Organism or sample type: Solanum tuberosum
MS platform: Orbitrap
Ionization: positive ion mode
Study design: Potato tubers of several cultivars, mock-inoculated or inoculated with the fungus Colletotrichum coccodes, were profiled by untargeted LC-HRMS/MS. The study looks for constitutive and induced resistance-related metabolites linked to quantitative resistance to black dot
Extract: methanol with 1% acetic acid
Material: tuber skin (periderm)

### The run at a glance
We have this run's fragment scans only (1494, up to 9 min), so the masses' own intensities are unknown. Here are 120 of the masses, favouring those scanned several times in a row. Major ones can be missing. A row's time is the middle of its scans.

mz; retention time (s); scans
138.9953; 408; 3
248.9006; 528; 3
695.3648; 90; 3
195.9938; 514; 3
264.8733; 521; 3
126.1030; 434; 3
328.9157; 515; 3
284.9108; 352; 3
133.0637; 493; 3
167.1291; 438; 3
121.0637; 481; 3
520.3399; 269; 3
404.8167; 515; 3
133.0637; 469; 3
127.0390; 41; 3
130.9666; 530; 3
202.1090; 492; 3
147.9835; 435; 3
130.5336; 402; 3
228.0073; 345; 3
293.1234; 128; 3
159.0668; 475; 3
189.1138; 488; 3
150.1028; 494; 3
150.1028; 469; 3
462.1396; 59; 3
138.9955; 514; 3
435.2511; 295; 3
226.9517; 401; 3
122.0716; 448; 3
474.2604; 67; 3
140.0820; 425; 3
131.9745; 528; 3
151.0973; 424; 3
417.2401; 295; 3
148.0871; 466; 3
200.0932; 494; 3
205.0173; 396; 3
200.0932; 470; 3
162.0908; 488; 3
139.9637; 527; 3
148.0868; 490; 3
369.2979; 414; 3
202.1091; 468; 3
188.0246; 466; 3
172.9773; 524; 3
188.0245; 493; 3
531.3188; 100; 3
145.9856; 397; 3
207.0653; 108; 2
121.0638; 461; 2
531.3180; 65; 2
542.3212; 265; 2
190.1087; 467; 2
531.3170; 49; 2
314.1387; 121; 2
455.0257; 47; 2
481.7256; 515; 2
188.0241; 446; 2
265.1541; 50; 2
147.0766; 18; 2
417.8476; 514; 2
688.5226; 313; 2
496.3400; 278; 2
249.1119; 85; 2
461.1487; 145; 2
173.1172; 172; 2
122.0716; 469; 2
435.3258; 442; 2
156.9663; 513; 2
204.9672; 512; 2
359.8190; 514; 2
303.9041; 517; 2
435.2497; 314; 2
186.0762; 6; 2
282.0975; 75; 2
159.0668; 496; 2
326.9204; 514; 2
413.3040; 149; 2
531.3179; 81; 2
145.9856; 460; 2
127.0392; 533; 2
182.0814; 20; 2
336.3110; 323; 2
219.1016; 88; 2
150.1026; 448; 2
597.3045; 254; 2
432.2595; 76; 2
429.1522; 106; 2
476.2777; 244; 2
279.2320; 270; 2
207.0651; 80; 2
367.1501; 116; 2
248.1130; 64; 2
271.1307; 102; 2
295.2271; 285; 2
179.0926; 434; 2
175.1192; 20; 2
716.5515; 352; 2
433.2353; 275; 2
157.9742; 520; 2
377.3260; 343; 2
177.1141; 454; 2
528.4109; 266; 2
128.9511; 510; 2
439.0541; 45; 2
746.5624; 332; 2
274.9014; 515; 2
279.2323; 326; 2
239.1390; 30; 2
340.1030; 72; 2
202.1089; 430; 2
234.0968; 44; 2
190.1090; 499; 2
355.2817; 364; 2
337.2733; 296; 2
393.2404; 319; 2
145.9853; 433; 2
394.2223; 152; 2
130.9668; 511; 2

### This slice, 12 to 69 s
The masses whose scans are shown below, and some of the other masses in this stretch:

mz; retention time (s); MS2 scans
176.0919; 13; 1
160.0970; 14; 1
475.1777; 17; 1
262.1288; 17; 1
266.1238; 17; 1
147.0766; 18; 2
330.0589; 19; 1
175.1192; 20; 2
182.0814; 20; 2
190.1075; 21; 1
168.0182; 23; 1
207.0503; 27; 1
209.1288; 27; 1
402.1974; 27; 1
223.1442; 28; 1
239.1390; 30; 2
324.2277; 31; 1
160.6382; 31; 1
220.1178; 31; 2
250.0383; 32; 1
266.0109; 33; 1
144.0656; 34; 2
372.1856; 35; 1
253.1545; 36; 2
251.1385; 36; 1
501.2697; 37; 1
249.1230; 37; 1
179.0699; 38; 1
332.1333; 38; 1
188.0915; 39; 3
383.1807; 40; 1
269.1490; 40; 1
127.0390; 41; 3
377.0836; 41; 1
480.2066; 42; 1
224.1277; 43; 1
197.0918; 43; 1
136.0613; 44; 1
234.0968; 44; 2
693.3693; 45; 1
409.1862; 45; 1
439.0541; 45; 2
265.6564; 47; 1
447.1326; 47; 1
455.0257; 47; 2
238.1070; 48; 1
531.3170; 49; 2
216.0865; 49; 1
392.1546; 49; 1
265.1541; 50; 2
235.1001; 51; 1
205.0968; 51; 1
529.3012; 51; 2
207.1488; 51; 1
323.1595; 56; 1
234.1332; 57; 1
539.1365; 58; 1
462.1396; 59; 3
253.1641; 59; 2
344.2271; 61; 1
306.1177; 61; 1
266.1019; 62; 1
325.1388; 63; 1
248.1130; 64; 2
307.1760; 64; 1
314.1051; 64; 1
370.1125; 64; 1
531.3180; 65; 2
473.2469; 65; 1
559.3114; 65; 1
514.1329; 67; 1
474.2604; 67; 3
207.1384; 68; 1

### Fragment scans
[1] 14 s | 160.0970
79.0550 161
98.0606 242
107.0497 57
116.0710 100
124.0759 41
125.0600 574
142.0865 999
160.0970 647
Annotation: Ion formula C7H14NO3+; adduct and structure open. (p = 0.99).
Peaks:
- 79.0550 C6H7+
- 98.0606 C5H8NO+ (loss of C2H6O2)
- 107.0497 C7H7O+ (loss of 2 H2O + NH3)
- 116.0710 C5H10NO2+ (loss of C2H4O)
- 124.0759 C7H10NO+ (loss of 2 H2O)
- 125.0600 C7H9O2+ (loss of H2O + NH3)
- 142.0865 C7H12NO2+ (loss of H2O)
- 160.0970 C7H14NO3+ precursor

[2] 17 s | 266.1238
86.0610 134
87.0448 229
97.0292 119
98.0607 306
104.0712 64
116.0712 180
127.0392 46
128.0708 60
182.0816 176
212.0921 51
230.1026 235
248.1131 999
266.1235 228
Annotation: C10H20NO7+; most likely C10H19NO7 as [M+H]+. No structure assigned. (p = 1.00). Class: Carboxylic acids and derivatives.
Peaks:
- 86.0610 C4H8NO+ (loss of C6H12O6)
- 87.0448 C4H7O2+ (loss of C6H13NO5)
- 97.0292 C5H5O2+
- 98.0607 C5H8NO+ (loss of C5H12O6)
- 104.0712 C4H10NO2+ (loss of C6H10O5)
- 116.0712 C5H10NO2+ (loss of C5H10O5)
- 127.0392 C6H7O3+
- 128.0708 C6H10NO2+ (loss of C4H10O5)
- 182.0816 C9H12NO3+
- 212.0921 C10H14NO4+ (loss of 3 H2O)
- 230.1026 C10H16NO5+ (loss of 2 H2O)
- 248.1131 C10H18NO6+ (loss of H2O)
- 266.1235 C10H20NO7+ precursor
Structure candidates for C10H19NO7 [M+H]+, most likely first:
- 1-[(3-carboxypropyl)amino]-1-deoxy-fructofuranose, O=C(O)CCCNCC1(O)OC(CO)C(O)C1O (30%)
- O=C(O)CCCNCC1(O)OCC(O)C(O)C1O (9%)
- O=C(O)CCCNC1C(O)OC(CO)C(O)C1O (6%)
- O=C(O)CCCNCC(=O)C(O)C(O)C(O)CO (4%)
- O=C(O)CCCNCC1OC(O)(CO)C(O)C1O (3%)
- other (48%)

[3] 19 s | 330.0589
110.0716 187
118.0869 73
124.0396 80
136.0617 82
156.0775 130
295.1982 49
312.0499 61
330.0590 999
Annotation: Tentative composition C11H17KNO8+. This ion alone may not settle the call. (p = 0.75).
Peaks:
- 118.0869 C5H12NO2+
- 124.0396 C6H6NO2+
- 312.0499 C11H15KNO7+ (loss of H2O)
- 330.0590 C11H17KNO8+ precursor

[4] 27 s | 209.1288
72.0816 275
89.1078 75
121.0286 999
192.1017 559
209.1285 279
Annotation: Ion formula C11H17N2O2+; adduct and structure open. (p = 1.00). Class: Benzene and substituted derivatives.
Peaks:
- 72.0816 C4H10N+ (loss of C7H7NO2)
- 89.1078 C4H13N2+ (loss of C7H4O2)
- 121.0286 C7H5O2+ (loss of C4H12N2)
- 192.1017 C11H14NO2+ (loss of NH3)
- 209.1285 C11H17N2O2+ precursor

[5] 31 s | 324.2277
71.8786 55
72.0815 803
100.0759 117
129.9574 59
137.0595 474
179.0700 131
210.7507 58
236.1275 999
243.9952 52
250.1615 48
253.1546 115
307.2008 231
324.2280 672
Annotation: C17H30N3O3+; most likely C17H29N3O3 as [M+H]+. No structure assigned. (p = 0.98). Class: Phenols.
Peaks:
- 72.0815 C4H10N+
- 100.0759 C5H10NO+
- 137.0595 C8H9O2+ (loss of C9H21N3O)
- 179.0700 C10H11O3+ (loss of C7H19N3)
- 236.1275 C13H18NO3+ (loss of C4H12N2)
- 253.1546 C13H21N2O3+ (loss of C4H9N)
- 307.2008 C17H27N2O3+ (loss of NH3)
- 324.2280 C17H30N3O3+ precursor
Structure candidates for C17H29N3O3 [M+H]+, most likely first:
- COc1cc(CCC(=O)NCCCNCCCCN)ccc1O (in silico) (19%)
- COc1cc(CCC(=O)NCCCCNCCCN)ccc1O (in silico) (3%)
- other (78%)

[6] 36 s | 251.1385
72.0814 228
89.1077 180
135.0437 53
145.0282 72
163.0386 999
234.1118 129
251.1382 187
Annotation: Neutral formula C13H18N2O3 ([M+H]+); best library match Caffeoyl putrescin, SMILES NCCCCNC(=O)C=Cc1ccc(O)c(O)c1.
Peaks:
- 72.0814 C4H10N+ from *CCCCN
- 89.1077 C4H13N2+ from *NCCCCN
- 135.0437 C8H7O2+ from *C=Cc1ccc(O)c(O)c1
- 163.0386 C9H7O3+ caffeoyl acylium
- 234.1118 C13H16NO3+ (loss of NH3)
- 251.1382 C13H19N2O3+ precursor

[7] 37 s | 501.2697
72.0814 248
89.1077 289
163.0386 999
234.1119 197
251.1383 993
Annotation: Elutes with scan 6, and the two masses fit one molecule, C13H18N2O3, as [M+H]+ there and [2M+H]+ here. The ion is then C26H37N4O6+.
Peaks:
- 72.0814 C4H10N+
- 89.1077 C4H13N2+
- 163.0386 C9H7O3+
- 251.1383 C13H19N2O3+

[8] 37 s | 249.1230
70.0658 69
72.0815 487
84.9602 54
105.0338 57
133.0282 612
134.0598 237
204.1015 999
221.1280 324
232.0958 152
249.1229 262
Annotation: Ion formula C13H17N2O3+; adduct and structure open. (p = 0.98).
Peaks:
- 70.0658 C4H8N+ (loss of C9H9NO3)
- 72.0815 C4H10N+ (loss of C9H7NO3)
- 105.0338 C7H5O+ (loss of C6H12N2O2)
- 133.0282 C8H5O2+ (loss of C5H12N2O)
- 134.0598 C8H8NO+ (loss of C5H9NO2)
- 204.1015 C12H14NO2+ (loss of CH3NO)
- 221.1280 C12H17N2O2+ (loss of CO)
- 249.1229 C13H17N2O3+ precursor
Structure candidates for C13H16N2O3 [M+H]+, most likely first:
- NCCCCNC(=O)C=CC1=CC(=O)C(=O)C=C1 (in silico) (17%)
- other (83%)

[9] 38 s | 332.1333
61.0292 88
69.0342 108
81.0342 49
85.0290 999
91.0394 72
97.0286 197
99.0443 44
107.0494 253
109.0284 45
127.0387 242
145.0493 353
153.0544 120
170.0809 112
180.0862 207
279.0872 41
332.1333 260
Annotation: Ion formula C14H22NO8+; adduct and structure open. (p = 1.00). Class: Organooxygen compounds.
Peaks:
- 61.0292 C2H5O2+
- 69.0342 C4H5O+
- 81.0342 C5H5O+
- 85.0290 C4H5O2+
- 91.0394 C3H7O3+
- 97.0286 C5H5O2+
- 99.0443 C5H7O2+
- 107.0494 C7H7O+
- 109.0284 C6H5O2+
- 127.0387 C6H7O3+
- 145.0493 C6H9O4+ (loss of C8H13NO4)
- 153.0544 C8H9O3+ (loss of C6H13NO5)
- 170.0809 C8H12NO3+ (loss of C6H10O5)
- 180.0862 C6H14NO5+ (loss of C8H8O3)
- 279.0872 C14H15O6+ (loss of 2 H2O + NH3)
- 332.1333 C14H22NO8+ precursor

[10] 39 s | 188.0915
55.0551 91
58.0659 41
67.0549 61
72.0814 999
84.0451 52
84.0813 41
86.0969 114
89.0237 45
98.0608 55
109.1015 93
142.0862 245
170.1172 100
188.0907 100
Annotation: Ion formula C8H14NO4+; adduct and structure open. May be an in-source fragment. (p = 1.00).
Peaks:
- 55.0551 C4H7+ (loss of C4H7NO4)
- 58.0659 C3H8N+ (loss of C5H6O4)
- 67.0549 C5H7+ (loss of C3H7NO4)
- 72.0814 C4H10N+ (loss of C4H4O4)
- 84.0451 C4H6NO+ (loss of C4H8O3)
- 84.0813 C5H10N+ (loss of C3H4O4)
- 86.0969 C5H12N+ (loss of C3H2O4)
- 89.0237 C3H5O3+ (loss of C5H9NO)
- 98.0608 C5H8NO+ (loss of C3H6O3)
- 142.0862 C7H12NO2+ (loss of CH2O2)
- 188.0907 C8H14NO4+ precursor

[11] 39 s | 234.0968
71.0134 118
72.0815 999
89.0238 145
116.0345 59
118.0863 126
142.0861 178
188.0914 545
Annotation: C9H16NO6+; most likely C9H15NO6 as [M+H]+. No structure assigned. (p = 1.00). Class: Carboxylic acids and derivatives.
Peaks:
- 71.0134 C3H3O2+ (loss of C6H13NO4)
- 72.0815 C4H10N+ (loss of C5H6O6)
- 89.0238 C3H5O3+ (loss of C6H11NO3)
- 116.0345 C4H6NO3+ (loss of C5H10O3)
- 118.0863 C5H12NO2+ (loss of C4H4O4)
- 142.0861 C7H12NO2+ (loss of C2H4O4)
- 188.0914 C8H14NO4+ (loss of CH2O2)
Structure candidates for C9H15NO6 [M+H]+, most likely first:
- CC(C)C(NC(=O)CC(O)C(=O)O)C(=O)O (45%)
- CC(C)C(NC(=O)C(O)CC(=O)O)C(=O)O (26%)
- other (29%)

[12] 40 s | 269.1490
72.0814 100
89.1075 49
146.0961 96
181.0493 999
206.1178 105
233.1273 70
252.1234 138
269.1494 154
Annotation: C13H21N2O4+; most likely C13H20N2O4 as [M+H]+. No structure assigned. (p = 0.95). Class: Benzene and substituted derivatives.
Peaks:
- 72.0814 C4H10N+ (loss of C9H11NO4)
- 89.1075 C4H13N2+ (loss of C9H8O4)
- 146.0961 C10H12N+ (loss of C3H9NO4)
- 181.0493 C9H9O4+ (loss of C4H12N2)
- 206.1178 C12H16NO2+ (loss of CH5NO2)
- 252.1234 C13H18NO4+ (loss of NH3)
- 269.1494 C13H21N2O4+ precursor
Structure candidates for C13H20N2O4 [M+H]+, most likely first:
- COc1cc(C(=O)NCCCCN)cc(OC)c1O (in silico) (21%)
- other (79%)

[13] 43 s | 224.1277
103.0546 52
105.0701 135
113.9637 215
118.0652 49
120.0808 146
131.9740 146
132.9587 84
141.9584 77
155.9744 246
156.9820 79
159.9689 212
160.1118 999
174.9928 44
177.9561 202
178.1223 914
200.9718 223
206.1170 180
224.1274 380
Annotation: Ion formula C12H18NO3+; adduct and structure open. (p = 1.00). Class: Carboxylic acids and derivatives.
Peaks:
- 103.0546 C8H7+ (loss of C4H11NO3)
- 105.0701 C8H9+ (loss of C4H9NO3)
- 118.0652 C8H8N+ (loss of C4H10O3)
- 120.0808 C8H10N+ (loss of C4H8O3)
- 160.1118 C11H14N+ (loss of CH2O2 + H2O)
- 178.1223 C11H16NO+ (loss of CH2O2)
- 206.1170 C12H16NO2+ (loss of H2O)
- 224.1274 C12H18NO3+ precursor

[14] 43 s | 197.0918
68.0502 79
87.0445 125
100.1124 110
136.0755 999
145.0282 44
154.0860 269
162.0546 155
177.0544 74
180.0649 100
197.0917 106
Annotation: C9H13N2O3+; most likely C9H12N2O3 as [M+H]+. No structure assigned. (p = 0.91).
Peaks:
- 68.0502 C4H6N+ (loss of C5H7NO3)
- 87.0445 C4H7O2+ (loss of C5H6N2O)
- 136.0755 C8H10NO+ (loss of CH3NO2)
- 154.0860 C8H12NO2+ (loss of HNCO)
- 162.0546 C9H8NO2+ (loss of H2O + NH3)
- 180.0649 C9H10NO3+ (loss of NH3)
- 197.0917 C9H13N2O3+ precursor
Structure candidates for C9H12N2O3 [M+H]+, most likely first:
- NC(=O)c1ccn(CCCC(=O)O)c1 (in silico) (10%)
- NC(=O)c1cccn1CCCC(=O)O (in silico) (4%)
- other (86%)

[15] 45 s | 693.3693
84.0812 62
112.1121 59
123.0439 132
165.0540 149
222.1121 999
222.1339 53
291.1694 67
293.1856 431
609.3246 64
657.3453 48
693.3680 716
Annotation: C34H53N4O11+; most likely C34H52N4O11 as [M+H]+. No structure assigned. (p = 0.98).
Peaks:
- 84.0812 C5H10N+
- 112.1121 C7H14N+
- 123.0439 C7H7O2+
- 222.1121 C12H16NO3+
- 222.1339 C9H20NO5+
- 291.1694 C16H23N2O3+
- 293.1856 C16H25N2O3+
- 609.3246 C32H49O11+ (loss of C2H4N4)
- 693.3680 C34H53N4O11+ precursor

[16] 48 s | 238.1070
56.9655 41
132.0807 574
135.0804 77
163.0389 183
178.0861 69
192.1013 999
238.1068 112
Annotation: C12H16NO4+; most likely C12H15NO4 as [M+H]+. No structure assigned. (p = 0.97). Class: Carboxylic acids and derivatives.
Peaks:
- 132.0807 C9H10N+ (loss of C3H6O4)
- 135.0804 C9H11O+ (loss of C3H5NO3)
- 163.0389 C9H7O3+ (loss of C3H9NO)
- 178.0861 C10H12NO2+ (loss of C2H4O2)
- 192.1013 C11H14NO2+ (loss of CH2O2)
- 238.1068 C12H16NO4+ precursor
Structure candidates for C12H15NO4 [M+H]+, most likely first:
- 2-(2-carboxyethylamino)-3-phenylpropanoic acid, O=C(O)CCNC(Cc1ccccc1)C(=O)O (in silico) (22%)
- other (78%)

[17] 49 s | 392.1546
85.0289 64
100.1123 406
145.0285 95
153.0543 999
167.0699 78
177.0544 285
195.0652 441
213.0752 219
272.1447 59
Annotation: Ion formula C16H26NO10+; adduct and structure open. (p = 1.00). Class: Organooxygen compounds.
Peaks:
- 85.0289 C4H5O2+
- 145.0285 C9H5O2+
- 153.0543 C8H9O3+
- 167.0699 C9H11O3+
- 177.0544 C10H9O3+
- 195.0652 C10H11O4+ (loss of C6H15NO6)
- 213.0752 C10H13O5+ (loss of C6H13NO5)

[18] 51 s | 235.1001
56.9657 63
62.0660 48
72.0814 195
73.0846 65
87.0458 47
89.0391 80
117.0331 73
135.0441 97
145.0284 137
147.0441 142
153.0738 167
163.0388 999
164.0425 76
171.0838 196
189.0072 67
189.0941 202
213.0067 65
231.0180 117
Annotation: C9H16NO6+; most likely C9H15NO6 as [M+H]+. No structure assigned. (p = 0.89) Class: Carboxylic acids and derivatives. The selected precursor is its M+1 isotope peak.

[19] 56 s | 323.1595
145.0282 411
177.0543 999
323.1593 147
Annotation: Level 3: related to the [M+H]+ ion of Feruloylputrescine, COc1cc(C=CC(=O)NCCCCN)ccc1O, with +C2H2O2 (+58.0055 Da). Likely C16H22N2O5, observed as [M+H]+. Treat the relationship as a lead only.
Peaks:
- 145.0282 C9H5O2+ (loss of C7H18N2O3)
- 177.0543 C10H9O3+ (loss of C6H14N2O2)
- 323.1593 C16H23N2O5+ precursor

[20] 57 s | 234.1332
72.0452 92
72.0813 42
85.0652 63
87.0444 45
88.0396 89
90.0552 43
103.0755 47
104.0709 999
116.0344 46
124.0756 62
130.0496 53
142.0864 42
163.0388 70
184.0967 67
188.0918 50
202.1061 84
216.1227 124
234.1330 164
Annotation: [M+H]+ of C10H19NO5; best candidate, uncertain: Methyl pantothenate, COC(=O)CCNC(=O)C(O)C(C)(C)CO. (p = 0.63). Class: Carboxylic acids and derivatives.
Peaks:
- 72.0452 C3H6NO+ (loss of C7H14O4)
- 72.0813 C4H10N+ (loss of C6H10O5)
- 85.0652 C5H9O+ (loss of C5H11NO4)
- 87.0444 C4H7O2+ (loss of C6H13NO3)
- 88.0396 C3H6NO2+ (loss of C7H14O3)
- 90.0552 C3H8NO2+ (loss of C7H12O3)
- 103.0755 C5H11O2+ (loss of C5H9NO3)
- 104.0709 C4H10NO2+ (loss of C6H10O3)
- 116.0344 C4H6NO3+ (loss of C6H14O2)
- 124.0756 C7H10NO+
- 130.0496 C5H8NO3+ (loss of C5H12O2)
- 142.0864 C7H12NO2+ (loss of C3H8O3)
- 184.0967 C9H14NO3+
- 188.0918 C8H14NO4+ (loss of C2H6O)
- 216.1227 C10H18NO4+ (loss of H2O)
- 234.1330 C10H20NO5+ precursor
Structure candidates for C10H19NO5 [M+H]+, most likely first:
- Methyl pantothenate, COC(=O)CCNC(=O)C(O)C(C)(C)CO (63%)
- other (37%)

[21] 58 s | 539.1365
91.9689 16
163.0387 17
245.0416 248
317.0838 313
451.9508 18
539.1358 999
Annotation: Ion formula C22H28NaO14+; adduct and structure open. (p = 0.95).
Peaks:
- 163.0387 C9H7O3+
- 245.0416 C11H10NaO5+
- 317.0838 C11H18NaO9+
- 539.1358 C22H28NaO14+ precursor

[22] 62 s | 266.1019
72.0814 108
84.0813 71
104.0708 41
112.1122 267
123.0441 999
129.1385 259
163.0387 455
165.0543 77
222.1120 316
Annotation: Tentative composition C13H16NO5+. (p = 0.77).
Peaks:
- 72.0814 C4H10N+ (loss of C9H6O5)
- 84.0813 C5H10N+ (loss of C8H6O5)
- 104.0708 C4H10NO2+ (loss of C9H6O3)
- 123.0441 C7H7O2+ (loss of C6H9NO3)
- 163.0387 C9H7O3+ (loss of C4H9NO2)
- 165.0543 C9H9O3+ (loss of C4H7NO2)
- 222.1120 C12H16NO3+ (loss of CO2)

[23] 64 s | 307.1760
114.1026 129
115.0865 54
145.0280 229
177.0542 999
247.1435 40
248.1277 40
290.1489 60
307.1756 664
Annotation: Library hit: Feruloyl agmatine; C15H22N4O3; [M+H]+; COc1cc(C=CC(=O)NCCCCN=C(N)N)ccc1O.
Peaks:
- 114.1026 C5H12N3+ from *CCCCN=C(N)N
- 145.0280 C9H5O2+ (loss of C6H18N4O)
- 177.0542 C10H9O3+ feruloyl acylium
- 307.1756 C15H23N4O3+ precursor

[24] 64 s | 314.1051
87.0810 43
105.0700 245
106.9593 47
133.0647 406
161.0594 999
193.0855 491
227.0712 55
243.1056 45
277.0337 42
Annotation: Ion formula C14H20NO5S+; adduct and structure open. (p = 0.99).
Peaks:
- 87.0810 C5H11O+
- 105.0700 C8H9+
- 133.0647 C9H9O+ (loss of C5H11NO4S)
- 161.0594 C10H9O2+ (loss of C4H11NO3S)
- 193.0855 C11H13O3+ (loss of C3H7NO2S)
- 227.0712 C14H11O3+
- 243.1056 C12H19O3S+ (loss of C2HNO2)

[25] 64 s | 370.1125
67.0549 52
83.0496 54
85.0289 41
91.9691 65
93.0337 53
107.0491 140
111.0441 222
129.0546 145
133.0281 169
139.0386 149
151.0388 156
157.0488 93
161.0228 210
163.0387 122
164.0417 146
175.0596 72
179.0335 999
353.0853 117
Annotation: C16H20NO9+; most likely C16H16O9 as [M+NH4]+. No structure assigned. (p = 0.99).
Peaks:
- 67.0549 C5H7+
- 83.0496 C5H7O+
- 85.0289 C4H5O2+
- 93.0337 C6H5O+
- 107.0491 C7H7O+
- 111.0441 C6H7O2+
- 129.0546 C6H9O3+
- 133.0281 C8H5O2+
- 139.0386 C7H7O3+
- 151.0388 C8H7O3+
- 161.0228 C9H5O3+
- 163.0387 C9H7O3+
- 175.0596 C7H11O5+ (loss of C9H9NO4)
- 179.0335 C9H7O4+ (loss of C7H13NO5)
- 353.0853 C16H17O9+ (loss of NH3)
Structure candidates for C16H16O9 [M+NH4]+, most likely first:
- Chlorogenoquinone (Not validated), O=C(C=CC1=CC(=O)C(=O)C=C1)OC1CC(O)(C(=O)O)CC(O)C1O (18%)
- other (82%)

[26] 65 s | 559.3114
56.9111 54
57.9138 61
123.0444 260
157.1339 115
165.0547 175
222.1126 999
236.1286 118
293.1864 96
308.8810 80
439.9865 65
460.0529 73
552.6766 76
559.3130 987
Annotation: C29H43N4O7+; most likely C29H42N4O7 as [M+H]+. No structure assigned. (p = 0.96). Class: Phenols.
Peaks:
- 123.0444 C7H7O2+
- 157.1339 C8H17N2O+
- 165.0547 C9H9O3+
- 222.1126 C12H16NO3+
- 236.1286 C13H18NO3+
- 293.1864 C16H25N2O3+
- 559.3130 C29H43N4O7+ precursor
Structure candidates for C29H42N4O7 [M+H]+, most likely first:
- O=CNCCCN(CCCCNCCCNC(=O)CCc1ccc(O)c(O)c1)C(=O)CCc1ccc(O)c(O)c1 (in silico) (17%)
- other (83%)

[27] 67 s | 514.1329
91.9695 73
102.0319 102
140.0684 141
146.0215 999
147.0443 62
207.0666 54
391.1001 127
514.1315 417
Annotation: C23H25NNaO11+; most likely C23H25NO11 as [M+Na]+. No structure assigned. This ion alone may not settle the call. (p = 0.91).
Peaks:
- 102.0319 C5H5NNa+
- 140.0684 C5H11NNaO2+
- 146.0215 C6H5NNaO2+
- 147.0443 C9H7O2+
- 207.0666 C11H11O4+
- 391.1001 C17H20NaO9+ (loss of C6H5NO2)
- 514.1315 C23H25NNaO11+ precursor

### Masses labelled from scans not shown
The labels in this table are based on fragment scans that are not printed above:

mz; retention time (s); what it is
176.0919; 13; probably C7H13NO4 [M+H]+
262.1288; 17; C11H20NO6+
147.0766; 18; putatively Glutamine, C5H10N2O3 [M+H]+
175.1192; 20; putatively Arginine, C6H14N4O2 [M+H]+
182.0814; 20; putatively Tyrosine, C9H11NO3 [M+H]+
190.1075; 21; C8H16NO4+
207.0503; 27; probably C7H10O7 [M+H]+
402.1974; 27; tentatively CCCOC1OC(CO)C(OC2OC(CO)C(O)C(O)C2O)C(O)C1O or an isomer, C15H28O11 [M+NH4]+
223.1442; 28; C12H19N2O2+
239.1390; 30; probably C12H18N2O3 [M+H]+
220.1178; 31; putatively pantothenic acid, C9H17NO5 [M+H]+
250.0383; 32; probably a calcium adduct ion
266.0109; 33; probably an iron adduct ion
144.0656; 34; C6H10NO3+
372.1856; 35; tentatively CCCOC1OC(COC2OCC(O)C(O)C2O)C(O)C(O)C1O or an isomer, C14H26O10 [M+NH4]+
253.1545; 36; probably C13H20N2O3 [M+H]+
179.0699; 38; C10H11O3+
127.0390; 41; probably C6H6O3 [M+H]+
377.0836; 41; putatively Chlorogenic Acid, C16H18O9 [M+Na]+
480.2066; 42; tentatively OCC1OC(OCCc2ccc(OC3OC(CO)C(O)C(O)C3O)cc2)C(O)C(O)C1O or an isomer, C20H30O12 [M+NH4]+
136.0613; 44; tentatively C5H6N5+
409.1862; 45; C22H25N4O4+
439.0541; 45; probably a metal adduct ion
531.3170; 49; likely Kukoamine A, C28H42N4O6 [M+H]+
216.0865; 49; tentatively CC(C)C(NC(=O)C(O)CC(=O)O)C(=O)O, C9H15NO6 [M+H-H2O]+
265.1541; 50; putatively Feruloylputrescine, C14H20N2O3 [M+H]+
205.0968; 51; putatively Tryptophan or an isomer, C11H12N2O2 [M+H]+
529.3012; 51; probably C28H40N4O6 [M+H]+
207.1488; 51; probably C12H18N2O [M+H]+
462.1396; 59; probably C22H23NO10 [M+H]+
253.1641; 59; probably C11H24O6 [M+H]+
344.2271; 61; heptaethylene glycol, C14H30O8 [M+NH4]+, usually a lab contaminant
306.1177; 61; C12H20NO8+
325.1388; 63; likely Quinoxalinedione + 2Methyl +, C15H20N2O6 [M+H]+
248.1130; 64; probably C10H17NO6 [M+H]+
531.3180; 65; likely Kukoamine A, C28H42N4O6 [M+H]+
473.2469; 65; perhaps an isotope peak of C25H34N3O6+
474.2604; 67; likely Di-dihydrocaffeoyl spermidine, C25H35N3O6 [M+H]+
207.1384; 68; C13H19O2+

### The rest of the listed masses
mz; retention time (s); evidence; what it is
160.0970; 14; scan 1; C7H14NO3+
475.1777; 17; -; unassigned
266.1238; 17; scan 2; probably C10H19NO7 [M+H]+
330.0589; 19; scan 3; tentatively C11H17KNO8+
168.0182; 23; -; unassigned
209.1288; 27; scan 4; C11H17N2O2+
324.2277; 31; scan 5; probably C17H29N3O3 [M+H]+
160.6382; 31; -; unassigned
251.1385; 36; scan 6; putatively Caffeoyl putrescin, C13H18N2O3 [M+H]+
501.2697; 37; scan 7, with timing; probably [2M+H]+ of the molecule that gives 251.1385 (putatively Caffeoyl putrescin)
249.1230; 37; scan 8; C13H17N2O3+
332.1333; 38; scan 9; C14H22NO8+
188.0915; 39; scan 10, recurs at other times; C8H14NO4+ (perhaps background, or a peak's tail)
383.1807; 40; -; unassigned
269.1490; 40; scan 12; probably C13H20N2O4 [M+H]+
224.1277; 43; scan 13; C12H18NO3+
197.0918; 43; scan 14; probably C9H12N2O3 [M+H]+
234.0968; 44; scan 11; probably C9H15NO6 [M+H]+
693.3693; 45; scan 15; probably C34H52N4O11 [M+H]+
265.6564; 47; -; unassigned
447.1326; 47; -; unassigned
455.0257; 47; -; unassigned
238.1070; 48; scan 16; probably C12H15NO4 [M+H]+
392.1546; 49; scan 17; C16H26NO10+
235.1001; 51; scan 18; perhaps an isotope peak of C9H16NO6+
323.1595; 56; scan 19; probably C16H22N2O5 [M+H]+
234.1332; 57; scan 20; tentatively Methyl pantothenate, C10H19NO5 [M+H]+
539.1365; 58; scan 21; C22H28NaO14+
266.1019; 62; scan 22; tentatively C13H16NO5+
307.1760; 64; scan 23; putatively Feruloyl agmatine, C15H22N4O3 [M+H]+
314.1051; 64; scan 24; C14H20NO5S+
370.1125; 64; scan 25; probably C16H16O9 [M+NH4]+
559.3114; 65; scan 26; probably C29H42N4O7 [M+H]+
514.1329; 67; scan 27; probably C23H25NO11 [M+Na]+

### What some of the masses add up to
- At 36 s, 2 masses probably come from one molecule, putatively Caffeoyl putrescin (C13H18N2O3): 251.1385 [M+H]+ and 501.2697 [2M+H]+.